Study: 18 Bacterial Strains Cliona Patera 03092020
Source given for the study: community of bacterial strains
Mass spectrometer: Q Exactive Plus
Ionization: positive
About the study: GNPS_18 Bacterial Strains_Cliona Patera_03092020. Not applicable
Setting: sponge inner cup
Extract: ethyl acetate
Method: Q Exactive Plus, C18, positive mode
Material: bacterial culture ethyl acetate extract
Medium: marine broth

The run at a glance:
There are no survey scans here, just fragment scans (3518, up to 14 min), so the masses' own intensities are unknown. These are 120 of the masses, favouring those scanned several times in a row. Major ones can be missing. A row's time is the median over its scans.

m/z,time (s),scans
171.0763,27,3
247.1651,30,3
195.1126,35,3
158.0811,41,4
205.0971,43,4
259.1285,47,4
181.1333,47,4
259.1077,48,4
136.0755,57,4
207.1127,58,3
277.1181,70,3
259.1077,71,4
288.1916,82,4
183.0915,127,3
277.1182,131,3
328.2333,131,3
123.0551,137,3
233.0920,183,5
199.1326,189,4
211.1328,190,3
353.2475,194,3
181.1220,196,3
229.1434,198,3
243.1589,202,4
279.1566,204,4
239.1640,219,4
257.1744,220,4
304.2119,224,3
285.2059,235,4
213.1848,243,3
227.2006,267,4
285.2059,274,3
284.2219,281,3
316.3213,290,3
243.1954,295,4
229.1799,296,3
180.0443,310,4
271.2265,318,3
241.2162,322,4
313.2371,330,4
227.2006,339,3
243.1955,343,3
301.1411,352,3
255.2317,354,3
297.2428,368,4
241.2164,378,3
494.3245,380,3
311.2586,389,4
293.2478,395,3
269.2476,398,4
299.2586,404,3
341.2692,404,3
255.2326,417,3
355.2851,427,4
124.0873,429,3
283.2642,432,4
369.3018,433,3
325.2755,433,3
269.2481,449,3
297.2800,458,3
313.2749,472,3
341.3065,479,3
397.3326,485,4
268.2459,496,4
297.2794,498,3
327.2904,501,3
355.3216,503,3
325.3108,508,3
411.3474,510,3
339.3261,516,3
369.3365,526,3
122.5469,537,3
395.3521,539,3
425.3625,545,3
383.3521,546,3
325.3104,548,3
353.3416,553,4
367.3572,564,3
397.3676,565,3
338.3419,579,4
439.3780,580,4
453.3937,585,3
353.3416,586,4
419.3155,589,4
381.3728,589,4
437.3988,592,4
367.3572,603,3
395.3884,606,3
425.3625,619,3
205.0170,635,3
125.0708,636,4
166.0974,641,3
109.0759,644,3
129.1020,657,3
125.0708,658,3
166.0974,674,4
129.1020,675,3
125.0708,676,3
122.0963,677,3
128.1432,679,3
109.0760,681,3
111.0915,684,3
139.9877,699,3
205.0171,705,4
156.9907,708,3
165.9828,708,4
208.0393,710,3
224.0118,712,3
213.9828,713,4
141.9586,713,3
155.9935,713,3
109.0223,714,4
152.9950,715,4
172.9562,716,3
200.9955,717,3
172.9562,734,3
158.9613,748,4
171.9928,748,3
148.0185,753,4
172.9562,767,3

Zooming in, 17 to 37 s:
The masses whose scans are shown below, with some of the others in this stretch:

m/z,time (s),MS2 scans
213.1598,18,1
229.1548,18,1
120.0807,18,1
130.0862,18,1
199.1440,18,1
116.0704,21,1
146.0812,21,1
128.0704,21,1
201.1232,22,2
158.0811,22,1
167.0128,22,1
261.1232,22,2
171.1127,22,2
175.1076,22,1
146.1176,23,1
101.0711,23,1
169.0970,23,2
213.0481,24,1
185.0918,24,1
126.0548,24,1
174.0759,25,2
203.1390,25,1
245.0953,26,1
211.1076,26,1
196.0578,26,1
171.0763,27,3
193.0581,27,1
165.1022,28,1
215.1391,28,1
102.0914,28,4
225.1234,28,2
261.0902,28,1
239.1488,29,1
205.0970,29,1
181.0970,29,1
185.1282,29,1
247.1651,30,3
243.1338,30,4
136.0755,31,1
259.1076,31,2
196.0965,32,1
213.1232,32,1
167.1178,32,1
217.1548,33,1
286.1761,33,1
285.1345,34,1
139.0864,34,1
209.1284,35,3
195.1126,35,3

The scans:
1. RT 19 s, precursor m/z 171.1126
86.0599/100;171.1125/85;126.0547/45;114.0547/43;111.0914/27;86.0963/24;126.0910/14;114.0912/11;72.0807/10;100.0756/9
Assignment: The ion is C8H15N2O2+.
Peaks:
171.1125 precursor
126.0910 C7H12NO+ loss of CH3NO
126.0547 C6H8NO2+ loss of C2H7N
114.0912 C6H12NO+ loss of C2H3NO
114.0547 C5H8NO2+ loss of C3H7N
111.0914 C6H11N2+ loss of C2H4O2
100.0756 C5H10NO+ loss of C3H5NO
86.0963 C5H12N+ loss of C3H3NO2
86.0599 C4H8NO+ loss of C4H7NO
72.0807 C4H10N+ loss of C4H5NO2

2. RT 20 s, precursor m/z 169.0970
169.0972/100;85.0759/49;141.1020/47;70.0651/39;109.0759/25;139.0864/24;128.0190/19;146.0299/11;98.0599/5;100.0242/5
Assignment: The ion is C8H13N2O2+.
Peaks:
169.0972 precursor
141.1020 C7H13N2O+ loss of CO
139.0864 C7H11N2O+ loss of CH2O
109.0759 C6H9N2+ loss of C2H4O2
98.0599 C5H8NO+ loss of C3H5NO
85.0759 C4H9N2+ loss of C4H4O2
70.0651 C4H8N+ loss of C4H5NO2

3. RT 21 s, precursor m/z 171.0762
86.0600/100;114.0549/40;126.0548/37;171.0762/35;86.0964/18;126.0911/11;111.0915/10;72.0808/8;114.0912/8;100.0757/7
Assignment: The ion is C7H11N2O3+.
Peaks:
171.0762 precursor
126.0548 C6H8NO2+ loss of CH3NO
114.0549 C5H8NO2+ loss of C2H3NO
100.0757 C5H10NO+ loss of C2HNO2
86.0600 C4H8NO+ loss of C3H3NO2
72.0808 C4H10N+ loss of C3HNO3

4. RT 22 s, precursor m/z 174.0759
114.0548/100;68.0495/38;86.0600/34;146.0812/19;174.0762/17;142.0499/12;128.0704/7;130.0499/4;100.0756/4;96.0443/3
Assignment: The ion is C7H12NO4+. Class: Carboxylic acids and derivatives.
Peaks:
174.0762 precursor
146.0812 C6H12NO3+ loss of CO
142.0499 C6H8NO3+ loss of CH4O
130.0499 C5H8NO3+ loss of C2H4O
128.0704 C6H10NO2+ loss of CH2O2
114.0548 C5H8NO2+ loss of C2H4O2
86.0600 C4H8NO+ loss of C3H4O3
68.0495 C4H6N+ loss of C3H6O4

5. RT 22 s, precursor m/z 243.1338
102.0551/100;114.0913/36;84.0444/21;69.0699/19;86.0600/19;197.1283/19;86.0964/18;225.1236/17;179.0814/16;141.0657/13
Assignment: Best ion formula, uncertain: C11H19N2O4+. Class: Carboxylic acids and derivatives.
Peaks:
225.1236 C11H17N2O3+ loss of H2O
197.1283 C10H17N2O2+ loss of CH2O2
179.0814 C9H11N2O2+
141.0657 C6H9N2O2+ loss of C5H10O2
114.0913 C6H12NO+ loss of C5H7NO3
102.0551 C4H8NO2+ loss of C7H11NO2
86.0964 C5H12N+ loss of C6H7NO4
86.0600 C4H8NO+ loss of C7H11NO3
84.0444 C4H6NO+ loss of C7H13NO3
69.0699 C5H9+ loss of C6H10N2O4

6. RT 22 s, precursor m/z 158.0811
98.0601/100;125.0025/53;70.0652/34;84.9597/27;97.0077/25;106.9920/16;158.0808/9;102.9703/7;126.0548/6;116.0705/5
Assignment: C7H12NO3+; most likely C7H11NO3 as [M+H]+. No structure assigned.
Peaks:
158.0808 precursor
126.0548 C6H8NO2+ loss of CH4O
116.0705 C5H10NO2+ loss of C2H2O
98.0601 C5H8NO+ loss of C2H4O2
70.0652 C4H8N+ loss of C3H4O3

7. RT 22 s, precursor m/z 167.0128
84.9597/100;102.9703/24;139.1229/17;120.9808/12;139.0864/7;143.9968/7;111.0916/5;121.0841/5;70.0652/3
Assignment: Likely inorganic or metal-containing ion.

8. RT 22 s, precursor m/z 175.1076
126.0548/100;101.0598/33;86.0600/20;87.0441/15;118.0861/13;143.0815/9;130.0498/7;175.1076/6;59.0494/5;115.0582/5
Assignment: Comes out with scan 6, and the two masses fit one molecule, C7H11NO3, as [M+H]+ there and [M+NH4]+ here. That would make the ion C7H15N2O3+.
Peaks:
175.1076 precursor
143.0815 C6H11N2O2+ loss of CH4O
130.0498 C5H8NO3+ loss of C2H7N
126.0548 C6H8NO2+
118.0861 C5H12NO2+ loss of C2H3NO
101.0598 C5H9O2+ loss of C2H6N2O
87.0441 C4H7O2+ loss of C3H8N2O
86.0600 C4H8NO+ loss of C3H7NO2
59.0494 C3H7O+ loss of C4H8N2O2

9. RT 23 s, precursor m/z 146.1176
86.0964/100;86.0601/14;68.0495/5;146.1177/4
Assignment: The ion is C7H16NO2+. Class: Carboxylic acids and derivatives.
Peaks:
146.1177 precursor
86.0964 C5H12N+ loss of C2H4O2
86.0601 C4H8NO+ loss of C3H8O
68.0495 C4H6N+

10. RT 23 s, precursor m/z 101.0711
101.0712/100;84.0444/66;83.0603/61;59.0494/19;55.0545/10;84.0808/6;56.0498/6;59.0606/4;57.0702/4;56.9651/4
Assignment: C4H9N2O+; most likely C4H8N2O as [M+H]+. No structure assigned.
Peaks:
101.0712 precursor
84.0444 C4H6NO+ loss of NH3
83.0603 C4H7N2+ loss of H2O
59.0606 C2H7N2+ loss of C2H2O
59.0494 C3H7O+ loss of CH2N2
56.0498 C3H6N+ loss of CH3NO

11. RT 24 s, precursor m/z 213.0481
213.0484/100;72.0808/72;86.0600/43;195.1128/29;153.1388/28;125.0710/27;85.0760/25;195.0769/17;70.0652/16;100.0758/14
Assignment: Low-mass fragments fit 86.0600 C4H8NO+, 85.0760 C4H9N2+.

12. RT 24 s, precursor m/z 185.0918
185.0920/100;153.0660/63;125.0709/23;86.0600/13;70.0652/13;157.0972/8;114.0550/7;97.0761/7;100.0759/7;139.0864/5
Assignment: The ion is C8H13N2O3+.
Peaks:
185.0920 precursor
157.0972 C7H13N2O2+ loss of CO
153.0660 C7H9N2O2+ loss of CH4O
139.0864 C7H11N2O+ loss of CH2O2
125.0709 C6H9N2O+ loss of C2H4O2
114.0550 C5H8NO2+ loss of C3H5NO
100.0759 C5H10NO+ loss of C3H3NO2
97.0761 C5H9N2+ loss of C3H4O3
86.0600 C4H8NO+ loss of C4H5NO2
70.0652 C4H8N+ loss of C4H5NO3
Structure candidates for C8H12N2O3 [M+H]+, most likely first:
S,R,R-cyclo(Ala, OHPro), CC1N=C(O)C2CC(O)CN2C1=O (0.11)
not listed (0.89)

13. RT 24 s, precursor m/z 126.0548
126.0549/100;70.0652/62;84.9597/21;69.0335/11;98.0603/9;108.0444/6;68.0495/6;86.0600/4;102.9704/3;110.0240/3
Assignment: C6H8NO2+; most likely C6H7NO2 as [M+H]+. No structure assigned.
Peaks:
126.0549 precursor
110.0240 C5H4NO2+ loss of CH4
108.0444 C6H6NO+ loss of H2O
98.0603 C5H8NO+ loss of CO
70.0652 C4H8N+ loss of C2O2
69.0335 C4H5O+ loss of C2H3NO
68.0495 C4H6N+ loss of C2H2O2

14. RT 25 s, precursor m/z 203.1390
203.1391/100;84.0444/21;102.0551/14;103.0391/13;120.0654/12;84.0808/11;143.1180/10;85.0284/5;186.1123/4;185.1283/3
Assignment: C9H19N2O3+; most likely C9H18N2O3 as [M+H]+. No structure assigned.
Peaks:
203.1391 precursor
186.1123 C9H16NO3+ loss of NH3
185.1283 C9H17N2O2+ loss of H2O
143.1180 C7H15N2O+ loss of C2H4O2
120.0654 C4H10NO3+ loss of C5H9N
103.0391 C4H7O3+ loss of C5H12N2
102.0551 C4H8NO2+ loss of C5H11NO
85.0284 C4H5O2+ loss of C5H14N2O
84.0808 C5H10N+ loss of C4H9NO3
84.0444 C4H6NO+ loss of C5H13NO2

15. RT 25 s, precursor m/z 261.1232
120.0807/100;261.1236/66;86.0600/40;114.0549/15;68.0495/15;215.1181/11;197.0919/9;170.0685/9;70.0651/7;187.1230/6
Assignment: [M+H]+ of C14H16N2O3; probably cyclo(-L-Phe-D-6-Hyp), O=C1C(Cc2ccccc2)N=C(O)C2(O)CCCN12 or a near isomer. Class: Carboxylic acids and derivatives.
Peaks:
261.1236 precursor
215.1181 C13H15N2O+ loss of CH2O2
197.0919 C9H13N2O3+ loss of C5H4
187.1230 C12H15N2+ loss of C2H2O3
120.0807 C8H10N+ loss of C6H7NO3
114.0549 C5H8NO2+ loss of C9H9NO
86.0600 C4H8NO+ loss of C10H9NO2
70.0651 C4H8N+ loss of C10H9NO3
68.0495 C4H6N+ loss of C10H11NO3

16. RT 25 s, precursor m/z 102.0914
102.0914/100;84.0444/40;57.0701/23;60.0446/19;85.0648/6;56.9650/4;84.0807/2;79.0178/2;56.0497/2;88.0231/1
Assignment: The ion is C5H12NO+.
Peaks:
102.0914 precursor
85.0648 C5H9O+ loss of NH3
84.0807 C5H10N+ loss of H2O
60.0446 C2H6NO+ loss of C3H6
57.0701 C4H9+ loss of CH3NO
56.0497 C3H6N+ loss of C2H6O

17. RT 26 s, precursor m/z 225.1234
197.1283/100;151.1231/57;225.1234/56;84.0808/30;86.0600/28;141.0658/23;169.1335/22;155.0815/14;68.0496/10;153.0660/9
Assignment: The ion is C11H17N2O3+. Class: Carboxylic acids and derivatives.
Peaks:
225.1234 precursor
197.1283 C10H17N2O2+ loss of CO
169.1335 C9H17N2O+ loss of C2O2
155.0815 C7H11N2O2+ loss of C4H6O
153.0660 C7H9N2O2+ loss of C4H8O
151.1231 C9H15N2+ loss of C2H2O3
141.0658 C6H9N2O2+ loss of C5H8O
86.0600 C4H8NO+ loss of C7H9NO2
84.0808 C5H10N+ loss of C6H7NO3
68.0496 C4H6N+ loss of C7H11NO3

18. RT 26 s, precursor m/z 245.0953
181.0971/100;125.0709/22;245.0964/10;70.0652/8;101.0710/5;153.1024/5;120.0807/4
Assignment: [M+H]+ of C10H16N2O3S; a weak lead is Cyclo(L-Pro-OMet), C[S+]([O-])CCC1NC(=O)C2CCCN2C1=O or something close to it. Class: Carboxylic acids and derivatives.
Peaks:
245.0964 precursor
181.0971 C9H13N2O2+ loss of CH4OS
153.1024 C8H13N2O+ loss of C2H4O2S
125.0709 C6H9N2O+ loss of C4H8O2S
101.0710 C4H9N2O+ loss of C6H8O2S
70.0652 C4H8N+ loss of C6H9NO3S

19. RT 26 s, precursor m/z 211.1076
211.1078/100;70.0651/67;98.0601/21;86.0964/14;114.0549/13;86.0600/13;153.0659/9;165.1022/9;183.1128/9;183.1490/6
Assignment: C10H15N2O3+; most likely C10H14N2O3 as [M+H]+. No structure assigned. Class: Carboxylic acids and derivatives.
Peaks:
211.1078 precursor
183.1128 C9H15N2O2+ loss of CO
165.1022 C9H13N2O+ loss of CH2O2
153.0659 C7H9N2O2+ loss of C3H6O
114.0549 C5H8NO2+ loss of C5H7NO
98.0601 C5H8NO+ loss of C5H7NO2
86.0964 C5H12N+ loss of C5H3NO3
86.0600 C4H8NO+ loss of C6H7NO2
70.0651 C4H8N+ loss of C6H7NO3
Structure candidates for C10H14N2O3 [M+H]+, most likely first:
Cyclic-Pro-hyp, O=C1C2CC(O)CN2C(=O)C2CCCN12 (0.27)
not listed (0.73)

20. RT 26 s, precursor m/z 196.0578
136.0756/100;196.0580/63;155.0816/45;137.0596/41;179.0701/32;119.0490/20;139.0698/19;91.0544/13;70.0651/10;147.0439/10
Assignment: Best ion formula, uncertain: C7H11NNaO4+. Another ion of the same compound would help confirm this. Much of the strong signal is not assigned to this ion.

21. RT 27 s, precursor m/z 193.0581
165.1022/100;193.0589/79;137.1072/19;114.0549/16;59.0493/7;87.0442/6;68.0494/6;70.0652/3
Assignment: The ion is C7H10N2NaO3+. Another ion of the same compound would help confirm this.

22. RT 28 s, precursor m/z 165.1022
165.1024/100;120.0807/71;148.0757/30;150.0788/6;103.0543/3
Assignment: The ion is C9H13N2O+.
Peaks:
165.1024 precursor
148.0757 C9H10NO+ loss of NH3
120.0807 C8H10N+ loss of CH3NO
103.0543 C8H7+ loss of CH6N2O

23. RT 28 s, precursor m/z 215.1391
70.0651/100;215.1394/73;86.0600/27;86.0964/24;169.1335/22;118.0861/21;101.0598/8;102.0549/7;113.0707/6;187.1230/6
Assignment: C10H19N2O3+; most likely C10H18N2O3 as [M+H]+. No structure assigned. Class: Carboxylic acids and derivatives.
Peaks:
215.1394 precursor
169.1335 C9H17N2O+ loss of CH2O2
118.0861 C5H12NO2+ loss of C5H7NO
113.0707 C5H9N2O+ loss of C5H10O2
102.0549 C4H8NO2+ loss of C6H11NO
101.0598 C5H9O2+ loss of C5H10N2O
86.0964 C5H12N+ loss of C5H7NO3
86.0600 C4H8NO+ loss of C6H11NO2
70.0651 C4H8N+ loss of C6H11NO3
Structure candidates for C10H18N2O3 [M+H]+, most likely first:
H-Pro-Val-OH, CC(C)C(NC(=O)C1CCCN1)C(=O)O (0.33)
not listed (0.67)

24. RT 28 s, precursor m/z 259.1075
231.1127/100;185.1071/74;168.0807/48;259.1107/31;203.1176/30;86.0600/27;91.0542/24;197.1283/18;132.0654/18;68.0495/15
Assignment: The ion is C14H15N2O3+.
Peaks:
259.1107 precursor
231.1127 C13H15N2O2+ loss of CO
203.1176 C12H15N2O+ loss of C2O2
185.1071 C12H13N2+ loss of C2H2O3
168.0807 C12H10N+ loss of C2H5NO3
132.0654 C5H10NO3+ loss of C9H5N
91.0542 C7H7+ loss of C7H8N2O3
86.0600 C4H8NO+ loss of C10H7NO2
68.0495 C4H6N+ loss of C10H9NO3
Structure candidates for C14H14N2O3 [M+H]+, most likely first:
O=C1NC(=Cc2ccccc2)C(=O)N2CC(O)CC12 (in silico) (0.19)
O=C1C(=Cc2ccccc2)NC(=O)C2(O)CCCN12 (0.04)
not listed (0.77)

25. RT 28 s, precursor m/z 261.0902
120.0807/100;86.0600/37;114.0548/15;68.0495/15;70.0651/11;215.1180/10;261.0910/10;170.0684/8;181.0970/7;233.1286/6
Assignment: Best ion formula, uncertain: C10H17N2O4S+.
Peaks:
261.0910 precursor
181.0970 C9H13N2O2+ loss of CH4O2S
120.0807 C8H10N+ loss of C2H7NO4S
114.0548 C5H8NO2+ loss of C5H9NO2S
86.0600 C4H8NO+ loss of C6H9NO3S
70.0651 C4H8N+ loss of C6H9NO4S
68.0495 C4H6N+ loss of C6H11NO4S

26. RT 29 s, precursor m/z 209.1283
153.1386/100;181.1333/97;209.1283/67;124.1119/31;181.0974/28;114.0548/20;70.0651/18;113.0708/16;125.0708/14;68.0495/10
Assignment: The ion is C11H17N2O2+.
Peaks:
209.1283 precursor
181.1333 C10H17N2O+ loss of CO
181.0974 C9H13N2O2+ loss of C2H4
153.1386 C9H17N2+ loss of C2O2
125.0708 C6H9N2O+ loss of C5H8O
124.1119 C8H14N+ loss of C3H3NO2
114.0548 C5H8NO2+ loss of C6H9N
113.0708 C5H9N2O+ loss of C6H8O
70.0651 C4H8N+ loss of C7H9NO2
68.0495 C4H6N+ loss of C7H11NO2

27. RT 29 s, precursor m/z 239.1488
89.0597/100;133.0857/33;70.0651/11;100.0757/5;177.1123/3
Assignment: Low-mass fragments fit 89.0597 C4H9O2+, 70.0651 C4H8N+. Commonly read as 89.0597 (polyethylene glycol unit), though other structures fit.

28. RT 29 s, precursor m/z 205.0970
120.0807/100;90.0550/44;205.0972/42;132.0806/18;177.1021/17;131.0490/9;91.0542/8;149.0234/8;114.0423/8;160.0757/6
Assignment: The ion is C11H13N2O2+. Class: Carboxylic acids and derivatives.
Peaks:
205.0972 precursor
177.1021 C10H13N2O+ loss of CO
160.0757 C10H10NO+ loss of CH3NO
132.0806 C9H10N+ loss of C2H3NO2
131.0490 C9H7O+ loss of C2H6N2O
120.0807 C8H10N+ loss of C3H3NO2
91.0542 C7H7+ loss of C4H6N2O2
90.0550 C3H8NO2+ loss of C8H5N

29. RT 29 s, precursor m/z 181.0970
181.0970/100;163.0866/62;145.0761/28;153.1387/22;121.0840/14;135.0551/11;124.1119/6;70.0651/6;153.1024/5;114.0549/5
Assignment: The ion is C9H13N2O2+.
Peaks:
181.0970 precursor
163.0866 C9H11N2O+ loss of H2O
153.1024 C8H13N2O+ loss of CO
145.0761 C9H9N2+ loss of 2 H2O
135.0551 C7H7N2O+ loss of C2H6O
114.0549 C5H8NO2+ loss of C4H5N
70.0651 C4H8N+ loss of C5H5NO2

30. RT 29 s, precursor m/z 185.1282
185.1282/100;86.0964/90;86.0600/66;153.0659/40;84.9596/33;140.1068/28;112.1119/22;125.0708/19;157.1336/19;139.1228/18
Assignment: Best ion formula, uncertain: C9H17N2O2+.
Peaks:
185.1282 precursor
157.1336 C8H17N2O+ loss of CO
140.1068 C8H14NO+ loss of CH3NO
139.1228 C8H15N2+ loss of CH2O2
125.0708 C6H9N2O+ loss of C3H8O
112.1119 C7H14N+ loss of C2H3NO2
86.0964 C5H12N+ loss of C4H5NO2
86.0600 C4H8NO+ loss of C5H9NO

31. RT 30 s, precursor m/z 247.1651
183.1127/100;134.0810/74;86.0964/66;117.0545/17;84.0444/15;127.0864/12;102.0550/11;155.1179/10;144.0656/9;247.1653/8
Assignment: C11H23N2O4+; most likely C11H22N2O4 as [M+H]+. No structure assigned. Class: Carboxylic acids and derivatives.
Peaks:
247.1653 precursor
183.1127 C9H15N2O2+
155.1179 C8H15N2O+ loss of C3H8O3
144.0656 C6H10NO3+ loss of C5H13NO
134.0810 C5H12NO3+ loss of C6H11NO
127.0864 C6H11N2O+ loss of C5H12O3
117.0545 C5H9O3+ loss of C6H14N2O
102.0550 C4H8NO2+ loss of C7H15NO2
86.0964 C5H12N+ loss of C6H11NO4
84.0444 C4H6NO+ loss of C7H17NO3
Structure candidates for C11H22N2O4 [M+H]+, most likely first:
4-[(2-amino-4-methylpentanoyl)amino]-3-methoxybutanoic acid, COC(CNC(=O)C(N)CC(C)C)CC(=O)O (0.11)
COC(=O)CC(O)CNC(=O)C(N)CC(C)C (in silico) (0.04)
not listed (0.85)

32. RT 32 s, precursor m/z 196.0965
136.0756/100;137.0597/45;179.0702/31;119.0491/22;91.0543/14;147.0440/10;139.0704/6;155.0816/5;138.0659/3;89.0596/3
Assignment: Tyrosine methyl ester, C10H13NO3, [M+H]+, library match (level 2). SMILES COC(=O)C(N)Cc1ccc(O)cc1. Belongs to Organic acids and derivatives / Carboxylic acids and derivatives.
Peaks:
179.0702 C10H11O3+ loss of NH3
147.0440 C9H7O2+
137.0597 C8H9O2+ loss of C2H5NO
136.0756 C8H10NO+ tyrosine immonium
119.0491 C8H7O+ loss of C2H7NO2
91.0543 C7H7+ benzyl/tropylium

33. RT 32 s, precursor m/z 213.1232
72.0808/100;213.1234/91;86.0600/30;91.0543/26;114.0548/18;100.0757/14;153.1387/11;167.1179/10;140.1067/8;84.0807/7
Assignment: C10H17N2O3+; most likely C10H16N2O3 as [M+H]+. No structure assigned. Class: Carboxylic acids and derivatives.
Peaks:
213.1234 precursor
167.1179 C9H15N2O+ loss of CH2O2
140.1067 C8H14NO+ loss of C2H3NO2
114.0548 C5H8NO2+ loss of C5H9NO
100.0757 C5H10NO+ loss of C5H7NO2
91.0543 C7H7+ loss of C3H10N2O3
86.0600 C4H8NO+ loss of C6H9NO2
84.0807 C5H10N+ loss of C5H7NO3
72.0808 C4H10N+ loss of C6H7NO3
Structure candidates for C10H16N2O3 [M+H]+, most likely first:
CC(C)C1NC(=O)C2C(O)CCN2C1=O (0.17)
staphyloamide B, CC(C)C1NC(=O)C2(O)CCCN2C1=O (0.11)
CC(C)C1NC(=O)C2CC(O)CN2C1=O (0.10)
not listed (0.62)

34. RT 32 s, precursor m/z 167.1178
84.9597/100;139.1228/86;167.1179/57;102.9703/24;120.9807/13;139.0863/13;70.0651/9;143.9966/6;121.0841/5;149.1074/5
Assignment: Best ion formula, uncertain: C9H15N2O+.

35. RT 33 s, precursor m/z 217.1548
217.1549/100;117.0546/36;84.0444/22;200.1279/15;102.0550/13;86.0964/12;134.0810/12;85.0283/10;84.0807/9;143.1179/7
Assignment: C10H21N2O3+; most likely C10H20N2O3 as [M+H]+. No structure assigned.
Peaks:
217.1549 precursor
200.1279 C10H18NO3+ loss of NH3
143.1179 C7H15N2O+ loss of C3H6O2
134.0810 C5H12NO3+ loss of C5H9N
117.0546 C5H9O3+ loss of C5H12N2
102.0550 C4H8NO2+ loss of C6H13NO
86.0964 C5H12N+ loss of C5H9NO3
85.0283 C4H5O2+ loss of C6H16N2O
84.0807 C5H10N+ loss of C5H11NO3
84.0444 C4H6NO+ loss of C6H15NO2

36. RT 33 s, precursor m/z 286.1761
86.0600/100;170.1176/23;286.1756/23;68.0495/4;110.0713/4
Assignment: Best ion formula, uncertain: C13H24N3O4+.
Peaks:
286.1756 precursor
170.1176 C9H16NO2+ loss of C4H8N2O2
86.0600 C4H8NO+

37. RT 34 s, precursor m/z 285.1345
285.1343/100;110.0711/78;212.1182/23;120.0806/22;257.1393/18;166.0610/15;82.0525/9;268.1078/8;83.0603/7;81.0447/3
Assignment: [M+H]+ of C15H16N4O2; probably CYCLO(-HIS-PHE), O=C1NC(Cc2cnc[nH]2)C(=O)NC1Cc1ccccc1 or a near isomer. Class: Carboxylic acids and derivatives.
Peaks:
285.1343 precursor
268.1078 C15H14N3O2+ loss of NH3
257.1393 C14H17N4O+ loss of CO
212.1182 C13H14N3+ loss of C2H3NO2
166.0610 C7H8N3O2+ loss of C8H9N
120.0806 C8H10N+ loss of C7H7N3O2
110.0711 C5H8N3+ loss of C10H9NO2
83.0603 C4H7N2+

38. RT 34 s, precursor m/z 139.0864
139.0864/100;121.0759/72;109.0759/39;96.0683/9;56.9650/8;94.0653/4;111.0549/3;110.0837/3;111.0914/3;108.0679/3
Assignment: C7H11N2O+; most likely C7H10N2O as [M+H]+. No structure assigned.
Peaks:
139.0864 precursor
121.0759 C7H9N2+ loss of H2O
111.0549 C5H7N2O+ loss of C2H4
109.0759 C6H9N2+ loss of CH2O
94.0653 C6H8N+ loss of CH3NO
Structure candidates for C7H10N2O [M+H]+, most likely first:
2-(3-methylpyrazin-2-yl)ethanol, Cc1nccnc1CCO (0.30)
2-(6-methylpyrazin-2-yl)ethanol, Cc1cncc(CCO)n1 (0.21)
2-(5-methylpyrazin-2-yl)ethanol, Cc1cnc(CCO)cn1 (0.05)
3-(2-methyl-1H-imidazol-5-yl)prop-2-en-1-ol, Cc1ncc(C=CCO)[nH]1 (0.03)
not listed (0.41)

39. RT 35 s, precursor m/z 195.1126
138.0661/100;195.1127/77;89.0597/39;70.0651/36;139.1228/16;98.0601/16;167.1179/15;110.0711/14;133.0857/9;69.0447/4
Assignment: Appears at about the same time as scan 33, and together they fit one molecule, C10H16N2O3, as [M+H]+ there and [M+H-H2O]+ here. That would make the ion C10H15N2O2+.
Peaks:
195.1127 precursor
167.1179 C9H15N2O+ loss of CO
139.1228 C8H15N2+ loss of C2O2
98.0601 C5H8NO+ loss of C5H7NO
70.0651 C4H8N+ loss of C6H7NO2

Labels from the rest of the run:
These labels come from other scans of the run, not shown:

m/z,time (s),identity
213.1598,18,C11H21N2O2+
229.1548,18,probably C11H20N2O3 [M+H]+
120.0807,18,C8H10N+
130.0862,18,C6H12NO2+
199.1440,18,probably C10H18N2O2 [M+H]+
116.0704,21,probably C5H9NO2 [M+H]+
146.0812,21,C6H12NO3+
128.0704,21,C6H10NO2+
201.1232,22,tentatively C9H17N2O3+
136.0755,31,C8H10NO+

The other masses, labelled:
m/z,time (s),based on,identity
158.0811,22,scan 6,probably C7H11NO3 [M+H]+
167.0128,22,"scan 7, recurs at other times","probably an inorganic or metal-containing ion (perhaps background, or a peak's tail)"
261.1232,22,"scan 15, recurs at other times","likely cyclo(-L-Phe-D-6-Hyp) or an isomer, C14H16N2O3 [M+H]+ (perhaps background, or a peak's tail)"
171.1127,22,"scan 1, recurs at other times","C8H15N2O2+ (perhaps background, or a peak's tail)"
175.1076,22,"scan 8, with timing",probably [M+NH4]+ of the molecule that gives 158.0811 (C7H11NO3)
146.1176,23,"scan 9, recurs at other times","C7H16NO2+ (perhaps background, or a peak's tail)"
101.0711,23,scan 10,probably C4H8N2O [M+H]+
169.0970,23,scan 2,C8H13N2O2+
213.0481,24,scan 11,unassigned
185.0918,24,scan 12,C8H13N2O3+
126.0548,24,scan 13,probably C6H7NO2 [M+H]+
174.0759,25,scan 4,C7H12NO4+
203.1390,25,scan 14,probably C9H18N2O3 [M+H]+
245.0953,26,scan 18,"tentatively Cyclo(L-Pro-OMet) or an isomer, C10H16N2O3S [M+H]+"
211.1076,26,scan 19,probably C10H14N2O3 [M+H]+
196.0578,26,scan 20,tentatively C7H11NNaO4+ (the spectrum may be mixed)
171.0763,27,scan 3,C7H11N2O3+
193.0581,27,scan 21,probably C7H10N2NaO3+
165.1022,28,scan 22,C9H13N2O+
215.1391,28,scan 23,probably C10H18N2O3 [M+H]+
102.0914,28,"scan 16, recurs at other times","C5H12NO+ (perhaps background, or a peak's tail)"
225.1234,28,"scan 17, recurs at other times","C11H17N2O3+ (perhaps background, or a peak's tail)"
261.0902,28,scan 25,tentatively C10H17N2O4S+
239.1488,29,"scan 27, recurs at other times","unassigned (perhaps background, or a peak's tail)"
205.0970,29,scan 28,C11H13N2O2+
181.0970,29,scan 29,C9H13N2O2+
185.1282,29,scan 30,tentatively C9H17N2O2+
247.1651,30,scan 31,probably C11H22N2O4 [M+H]+
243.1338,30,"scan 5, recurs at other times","tentatively C11H19N2O4+ (perhaps background, or a peak's tail)"
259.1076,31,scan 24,C14H15N2O3+
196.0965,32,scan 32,"putatively Tyrosine methyl ester, C10H13NO3 [M+H]+"
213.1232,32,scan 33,probably C10H16N2O3 [M+H]+
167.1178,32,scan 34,tentatively C9H15N2O+
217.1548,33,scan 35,probably C10H20N2O3 [M+H]+
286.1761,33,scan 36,tentatively C13H24N3O4+
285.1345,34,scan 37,"likely CYCLO(-HIS-PHE) or an isomer, C15H16N4O2 [M+H]+"
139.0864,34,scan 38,probably C7H10N2O [M+H]+
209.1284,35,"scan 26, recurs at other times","C11H17N2O2+ (perhaps background, or a peak's tail)"
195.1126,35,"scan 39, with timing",probably [M+H-H2O]+ of the molecule that gives 213.1232 (C10H16N2O3)

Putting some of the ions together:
- At 22 s, 2 masses probably come from one molecule, C7H11NO3: 158.0811 [M+H]+ and 175.1076 [M+NH4]+.
- At 32 s, 2 masses probably come from one molecule, C10H16N2O3: 213.1232 [M+H]+ and 195.1126 [M+H-H2O]+.